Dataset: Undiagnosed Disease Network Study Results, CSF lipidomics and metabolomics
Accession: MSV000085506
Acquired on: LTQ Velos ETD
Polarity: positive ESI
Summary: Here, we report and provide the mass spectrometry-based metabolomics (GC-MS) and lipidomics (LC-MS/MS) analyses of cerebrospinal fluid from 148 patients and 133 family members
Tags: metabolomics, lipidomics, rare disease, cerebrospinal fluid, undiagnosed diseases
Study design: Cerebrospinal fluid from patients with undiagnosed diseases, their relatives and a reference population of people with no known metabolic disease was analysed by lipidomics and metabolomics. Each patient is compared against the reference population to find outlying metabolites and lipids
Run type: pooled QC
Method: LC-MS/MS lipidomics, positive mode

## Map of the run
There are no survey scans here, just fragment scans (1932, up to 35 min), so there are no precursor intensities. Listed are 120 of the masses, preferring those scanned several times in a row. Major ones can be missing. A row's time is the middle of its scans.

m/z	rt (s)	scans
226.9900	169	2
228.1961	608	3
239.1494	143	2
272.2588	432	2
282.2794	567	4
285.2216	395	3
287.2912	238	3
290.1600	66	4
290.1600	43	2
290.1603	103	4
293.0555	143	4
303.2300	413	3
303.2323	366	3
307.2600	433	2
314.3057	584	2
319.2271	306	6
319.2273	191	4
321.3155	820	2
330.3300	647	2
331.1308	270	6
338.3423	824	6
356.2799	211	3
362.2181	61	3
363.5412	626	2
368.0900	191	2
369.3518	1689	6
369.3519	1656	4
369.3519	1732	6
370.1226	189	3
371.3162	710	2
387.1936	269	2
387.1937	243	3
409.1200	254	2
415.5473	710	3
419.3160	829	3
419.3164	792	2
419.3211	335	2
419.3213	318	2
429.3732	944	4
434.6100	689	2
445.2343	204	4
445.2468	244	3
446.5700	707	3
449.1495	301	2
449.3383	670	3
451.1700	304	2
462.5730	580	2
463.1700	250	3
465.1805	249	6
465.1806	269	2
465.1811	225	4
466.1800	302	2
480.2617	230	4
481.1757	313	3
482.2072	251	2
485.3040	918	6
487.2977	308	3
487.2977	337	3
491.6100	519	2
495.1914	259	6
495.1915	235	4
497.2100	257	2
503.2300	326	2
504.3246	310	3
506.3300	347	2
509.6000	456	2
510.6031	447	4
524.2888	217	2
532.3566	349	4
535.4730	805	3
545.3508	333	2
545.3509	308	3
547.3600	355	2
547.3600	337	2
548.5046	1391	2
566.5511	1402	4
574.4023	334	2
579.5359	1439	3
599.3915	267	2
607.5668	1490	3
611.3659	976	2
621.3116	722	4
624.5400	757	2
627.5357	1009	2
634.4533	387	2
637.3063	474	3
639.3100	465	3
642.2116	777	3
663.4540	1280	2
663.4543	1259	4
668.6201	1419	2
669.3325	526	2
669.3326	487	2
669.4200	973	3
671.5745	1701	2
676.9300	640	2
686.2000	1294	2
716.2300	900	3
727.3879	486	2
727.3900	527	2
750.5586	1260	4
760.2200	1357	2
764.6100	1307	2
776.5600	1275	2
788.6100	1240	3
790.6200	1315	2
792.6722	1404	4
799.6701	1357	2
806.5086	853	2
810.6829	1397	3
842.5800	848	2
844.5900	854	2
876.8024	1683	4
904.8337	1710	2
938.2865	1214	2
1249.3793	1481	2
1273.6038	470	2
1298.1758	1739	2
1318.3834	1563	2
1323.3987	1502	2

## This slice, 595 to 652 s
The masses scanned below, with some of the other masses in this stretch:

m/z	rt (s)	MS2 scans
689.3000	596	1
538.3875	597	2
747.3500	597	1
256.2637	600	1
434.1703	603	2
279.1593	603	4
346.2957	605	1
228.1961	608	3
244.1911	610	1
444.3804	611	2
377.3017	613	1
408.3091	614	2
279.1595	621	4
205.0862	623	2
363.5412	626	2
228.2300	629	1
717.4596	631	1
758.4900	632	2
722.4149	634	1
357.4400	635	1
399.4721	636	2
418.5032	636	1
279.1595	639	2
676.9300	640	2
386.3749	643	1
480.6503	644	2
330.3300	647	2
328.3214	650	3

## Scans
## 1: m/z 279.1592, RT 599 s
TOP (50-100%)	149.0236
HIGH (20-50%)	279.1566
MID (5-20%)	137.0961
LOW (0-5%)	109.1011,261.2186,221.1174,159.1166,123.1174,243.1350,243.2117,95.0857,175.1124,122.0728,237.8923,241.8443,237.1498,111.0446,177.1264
C16H23O4+; most likely C16H22O4 as [M+H]+. No structure assigned. Likely class: Benzene and substituted derivatives.
Peak assignments: 279.1566: C16H23O4+ (precursor); 149.0236: C8H5O3+; 137.0961: C9H13O+; 109.1011: C8H13+

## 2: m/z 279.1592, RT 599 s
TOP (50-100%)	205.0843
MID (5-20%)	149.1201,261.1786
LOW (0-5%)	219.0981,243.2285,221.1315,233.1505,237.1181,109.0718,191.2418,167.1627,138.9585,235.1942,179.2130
Composition C16H23O4+; not identified further. This scan alone may not settle the call.

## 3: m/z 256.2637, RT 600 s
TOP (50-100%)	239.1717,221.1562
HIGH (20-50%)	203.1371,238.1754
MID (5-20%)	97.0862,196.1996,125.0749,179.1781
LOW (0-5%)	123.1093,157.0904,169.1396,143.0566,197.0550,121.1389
Best ion formula, uncertain: C16H34NO+. This scan alone may not settle the call.

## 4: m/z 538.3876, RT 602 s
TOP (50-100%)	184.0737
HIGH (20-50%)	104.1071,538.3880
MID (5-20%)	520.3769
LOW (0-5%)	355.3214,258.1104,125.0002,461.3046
Level 3: LPC 19:0 | C27H56NO7P | [M+H]+.
Peak assignments: 538.3880: C27H57NO7P+ (precursor); 520.3769: C27H55NO6P+; 184.0737: C5H15NO4P+; 104.1071: C5H14NO+

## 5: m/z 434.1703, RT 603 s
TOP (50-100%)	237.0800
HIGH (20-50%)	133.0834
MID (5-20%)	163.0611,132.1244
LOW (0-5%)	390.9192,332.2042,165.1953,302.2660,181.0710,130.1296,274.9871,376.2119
Best ion formula, uncertain: C22H26F2N3O2S+. This scan alone may not settle the call.

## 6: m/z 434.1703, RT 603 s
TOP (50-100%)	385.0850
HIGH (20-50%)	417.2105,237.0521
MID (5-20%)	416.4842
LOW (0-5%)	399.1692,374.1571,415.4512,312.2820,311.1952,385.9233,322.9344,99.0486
Best ion formula, uncertain: C22H26F2N3O2S+. This scan alone may not settle the call. Much of the strong signal is not assigned to this ion.

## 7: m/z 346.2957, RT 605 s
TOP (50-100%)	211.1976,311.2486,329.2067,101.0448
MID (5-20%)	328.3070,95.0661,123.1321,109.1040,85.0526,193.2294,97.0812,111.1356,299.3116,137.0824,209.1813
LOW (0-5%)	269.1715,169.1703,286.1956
Best ion formula, uncertain: C19H40NO4+. This scan alone may not settle the call. Much of the strong signal is not assigned to this ion.

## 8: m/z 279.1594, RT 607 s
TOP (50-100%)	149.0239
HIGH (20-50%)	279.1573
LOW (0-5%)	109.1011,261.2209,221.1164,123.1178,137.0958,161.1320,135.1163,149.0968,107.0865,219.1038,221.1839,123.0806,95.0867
Tentatively Dibutyl phthalate, CCCCOC(=O)c1ccccc1C(=O)OCCCC or a related isomer (C16H22O4, [M+H]+). Likely class: Benzene and substituted derivatives.
Peak assignments: 279.1573: C16H23O4+ (precursor); 149.0239: C8H5O3+; 109.1011: C8H13+

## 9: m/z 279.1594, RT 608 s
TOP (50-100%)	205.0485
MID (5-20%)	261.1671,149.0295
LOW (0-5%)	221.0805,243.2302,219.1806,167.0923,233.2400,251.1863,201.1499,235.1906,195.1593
Composition C16H23O4+; not identified further. This scan alone may not settle the call. Much of the strong signal is not assigned to this ion.

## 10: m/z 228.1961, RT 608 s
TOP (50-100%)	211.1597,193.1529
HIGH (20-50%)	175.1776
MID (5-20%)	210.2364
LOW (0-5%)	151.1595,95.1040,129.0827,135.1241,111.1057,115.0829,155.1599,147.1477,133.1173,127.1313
Best ion formula, uncertain: C13H26NO2+. This scan alone may not settle the call. Much of the strong signal is not assigned to this ion.

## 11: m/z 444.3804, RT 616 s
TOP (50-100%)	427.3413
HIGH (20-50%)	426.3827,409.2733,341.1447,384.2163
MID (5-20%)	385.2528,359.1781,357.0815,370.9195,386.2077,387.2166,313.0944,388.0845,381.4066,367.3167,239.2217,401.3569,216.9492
Likely siloxane background ion. This scan alone may not settle the call.

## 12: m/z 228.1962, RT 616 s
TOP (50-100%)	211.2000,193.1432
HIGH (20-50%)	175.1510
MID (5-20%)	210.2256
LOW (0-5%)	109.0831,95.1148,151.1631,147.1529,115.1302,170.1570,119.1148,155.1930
Best ion formula, uncertain: C13H26NO2+. This scan alone may not settle the call. Much of the strong signal is not assigned to this ion.

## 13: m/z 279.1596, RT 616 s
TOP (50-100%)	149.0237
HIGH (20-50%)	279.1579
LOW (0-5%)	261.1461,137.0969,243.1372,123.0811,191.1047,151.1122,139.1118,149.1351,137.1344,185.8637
C16H23O4+; most likely C16H22O4 as [M+H]+. No structure assigned. Likely class: Benzene and substituted derivatives.
Peak assignments: 279.1579: C16H23O4+ (precursor); 149.0237: C8H5O3+

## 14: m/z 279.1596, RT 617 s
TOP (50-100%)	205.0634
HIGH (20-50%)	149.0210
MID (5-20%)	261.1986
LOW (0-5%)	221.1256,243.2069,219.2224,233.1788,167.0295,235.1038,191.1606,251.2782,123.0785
Composition C16H23O4+; not identified further. This scan alone may not settle the call. Much of the strong signal is not assigned to this ion.

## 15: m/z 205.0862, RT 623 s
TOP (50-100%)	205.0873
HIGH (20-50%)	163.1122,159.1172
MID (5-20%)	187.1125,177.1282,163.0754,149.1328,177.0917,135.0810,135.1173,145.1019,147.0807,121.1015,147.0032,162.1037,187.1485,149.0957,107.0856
Best ion formula, uncertain: C12H13O3+. This scan alone may not settle the call.

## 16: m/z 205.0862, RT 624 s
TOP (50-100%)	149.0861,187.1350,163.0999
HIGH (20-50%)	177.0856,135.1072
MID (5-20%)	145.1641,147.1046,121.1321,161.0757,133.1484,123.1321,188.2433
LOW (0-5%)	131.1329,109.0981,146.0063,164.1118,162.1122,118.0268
Best ion formula, uncertain: C12H13O3+. This scan alone may not settle the call. Much of the strong signal is not assigned to this ion.

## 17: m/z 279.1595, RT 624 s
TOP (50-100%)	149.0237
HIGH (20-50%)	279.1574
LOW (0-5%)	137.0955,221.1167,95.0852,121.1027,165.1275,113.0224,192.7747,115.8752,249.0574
C16H23O4+; most likely C16H22O4 as [M+H]+. No structure assigned. Likely class: Benzene and substituted derivatives.
Peak assignments: 279.1574: C16H23O4+ (precursor); 149.0237: C8H5O3+

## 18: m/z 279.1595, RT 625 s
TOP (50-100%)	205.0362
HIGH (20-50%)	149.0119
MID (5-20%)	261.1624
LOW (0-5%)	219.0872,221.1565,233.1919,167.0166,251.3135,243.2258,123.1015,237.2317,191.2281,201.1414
Composition C16H23O4+; not identified further. This scan alone may not settle the call. Much of the strong signal is not assigned to this ion.

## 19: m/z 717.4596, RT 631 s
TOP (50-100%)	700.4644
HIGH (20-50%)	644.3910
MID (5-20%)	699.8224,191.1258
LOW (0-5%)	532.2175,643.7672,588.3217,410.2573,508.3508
Best ion formula, uncertain: C42H61N4O6+. This scan alone may not settle the call. Much of the strong signal is not assigned to this ion.

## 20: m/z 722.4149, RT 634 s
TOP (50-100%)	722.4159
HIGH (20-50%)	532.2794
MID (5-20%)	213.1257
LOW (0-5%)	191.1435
[M+Na]+ of C42H57N3O6; best candidate, uncertain: Antioxidant TH-1790, Cc1cc(C(C)(C)C)c(O)c(C)c1Cn1c(=O)n(Cc2c(C)cc(C(C)(C)C)c(O)c2C)c(=O)n(Cc2c(C)cc(C(C)(C)C)c(O)c2C)c1=O. Likely class: Benzene and substituted derivatives.
Structure candidates for C42H57N3O6 [M+Na]+, most likely first: 0.57 Antioxidant TH-1790, Cc1cc(C(C)(C)C)c(O)c(C)c1Cn1c(=O)n(Cc2c(C)cc(C(C)(C)C)c(O)c2C)c(=O)n(Cc2c(C)cc(C(C)(C)C)c(O)c2C)c1=O; 0.04 CCc1cc(Cn2c(=O)n(Cc3cc(CC)c(O)c(C(C)(C)C)c3)c(=O)n(Cc3cc(CC)c(O)c(C(C)(C)C)c3)c2=O)cc(C(C)(C)C)c1O; 0.04 CC(C)c1cc(Cn2c(=O)n(Cc3cc(C(C)C)c(O)c(C(C)C)c3)c(=O)n(Cc3cc(C(C)C)c(O)c(C(C)C)c3)c2=O)cc(C(C)C)c1O; 0.35 other
Peak assignments: 722.4159: C42H57N3NaO6+ (precursor); 532.2794: C29H39N3NaO5+; 213.1257: C13H18NaO+; 191.1435: C13H19O+

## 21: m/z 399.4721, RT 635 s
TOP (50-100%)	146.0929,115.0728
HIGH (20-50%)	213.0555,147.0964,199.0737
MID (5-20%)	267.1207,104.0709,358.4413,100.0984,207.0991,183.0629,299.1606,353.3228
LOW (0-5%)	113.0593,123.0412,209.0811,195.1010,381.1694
By mass alone: 146.0929 C5H12N3O2+, 104.0709 C4H10NO2+.

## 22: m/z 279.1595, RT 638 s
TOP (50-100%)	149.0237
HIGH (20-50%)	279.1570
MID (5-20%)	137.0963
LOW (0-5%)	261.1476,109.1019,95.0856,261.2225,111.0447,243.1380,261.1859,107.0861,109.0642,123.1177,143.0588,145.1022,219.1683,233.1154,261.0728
Tentatively Dibutyl phthalate, CCCCOC(=O)c1ccccc1C(=O)OCCCC or a related isomer (C16H22O4, [M+H]+). Likely class: Benzene and substituted derivatives.
Peak assignments: 279.1570: C16H23O4+ (precursor); 149.0237: C8H5O3+; 137.0963: C9H13O+

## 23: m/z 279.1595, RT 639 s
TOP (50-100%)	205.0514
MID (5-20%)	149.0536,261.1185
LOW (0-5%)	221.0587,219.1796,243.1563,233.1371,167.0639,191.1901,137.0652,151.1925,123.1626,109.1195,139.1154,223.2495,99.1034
Composition C16H23O4+; not identified further. This scan alone may not settle the call. Much of the strong signal is not assigned to this ion.

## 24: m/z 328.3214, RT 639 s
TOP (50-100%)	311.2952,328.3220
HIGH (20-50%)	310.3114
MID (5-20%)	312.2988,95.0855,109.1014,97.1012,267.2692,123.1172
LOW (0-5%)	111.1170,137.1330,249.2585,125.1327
Likely NAE 18:0, CCCCCCCCCCCCCCCCCC(=O)NCCO or a close isomer (C20H41NO2, [M+H]+). Likely class: Organonitrogen compounds.
Peak assignments: 328.3220: C20H42NO2+ (precursor); 311.2952: C20H39O2+; 310.3114: C20H40NO+; 267.2692: C18H35O+; 123.1172: C9H15+; 109.1014: C8H13+; 97.1012: C7H13+; 95.0855: C7H11+

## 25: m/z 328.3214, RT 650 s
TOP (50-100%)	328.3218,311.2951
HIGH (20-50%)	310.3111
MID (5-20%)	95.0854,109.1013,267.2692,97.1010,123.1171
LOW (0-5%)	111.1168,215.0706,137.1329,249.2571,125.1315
Likely NAE 18:0, CCCCCCCCCCCCCCCCCC(=O)NCCO or a close isomer (C20H41NO2, [M+H]+). Likely class: Organonitrogen compounds.
Peak assignments: 328.3218: C20H42NO2+ (precursor); 311.2951: C20H39O2+; 310.3111: C20H40NO+; 267.2692: C18H35O+; 123.1171: C9H15+; 109.1013: C8H13+; 97.1010: C7H13+; 95.0854: C7H11+

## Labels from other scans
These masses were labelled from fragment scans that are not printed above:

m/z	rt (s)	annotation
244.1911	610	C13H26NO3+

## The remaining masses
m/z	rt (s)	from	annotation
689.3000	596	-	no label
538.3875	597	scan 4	LPC 19:0, C27H56NO7P [M+H]+
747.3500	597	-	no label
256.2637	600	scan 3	tentatively C16H34NO+
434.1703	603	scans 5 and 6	tentatively C22H26F2N3O2S+
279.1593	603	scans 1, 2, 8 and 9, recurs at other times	tentatively Dibutyl phthalate or an isomer, C16H22O4 [M+H]+, usually a lab contaminant (perhaps background, or a peak's tail)
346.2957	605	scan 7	tentatively C19H40NO4+ (the spectrum may be mixed)
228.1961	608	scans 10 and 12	tentatively C13H26NO2+ (the spectrum may be mixed)
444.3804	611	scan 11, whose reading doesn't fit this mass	no label
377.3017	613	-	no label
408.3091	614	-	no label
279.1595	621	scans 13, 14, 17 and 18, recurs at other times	probably C16H22O4 [M+H]+ (perhaps background, or a peak's tail)
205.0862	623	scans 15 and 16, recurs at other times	tentatively C12H13O3+ (perhaps background, or a peak's tail)
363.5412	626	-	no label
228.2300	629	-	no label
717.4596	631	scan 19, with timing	probably [M+NH4]+ of the molecule that gives 722.4149 (tentatively Antioxidant TH-1790), usually a lab contaminant
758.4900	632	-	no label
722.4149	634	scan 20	tentatively Antioxidant TH-1790, C42H57N3O6 [M+Na]+, usually a lab contaminant
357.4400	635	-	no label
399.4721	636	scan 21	no label
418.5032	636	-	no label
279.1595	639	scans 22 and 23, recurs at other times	tentatively Dibutyl phthalate or an isomer, C16H22O4 [M+H]+, usually a lab contaminant (perhaps background, or a peak's tail)
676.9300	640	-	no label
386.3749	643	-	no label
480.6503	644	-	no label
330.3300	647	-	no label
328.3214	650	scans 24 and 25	likely NAE 18:0 or an isomer, C20H41NO2 [M+H]+

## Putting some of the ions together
- At 634 s, 2 masses probably come from one molecule, tentatively Antioxidant TH-1790 (C42H57N3O6), usually a lab contaminant: 722.4149 [M+Na]+ and 717.4596 [M+NH4]+.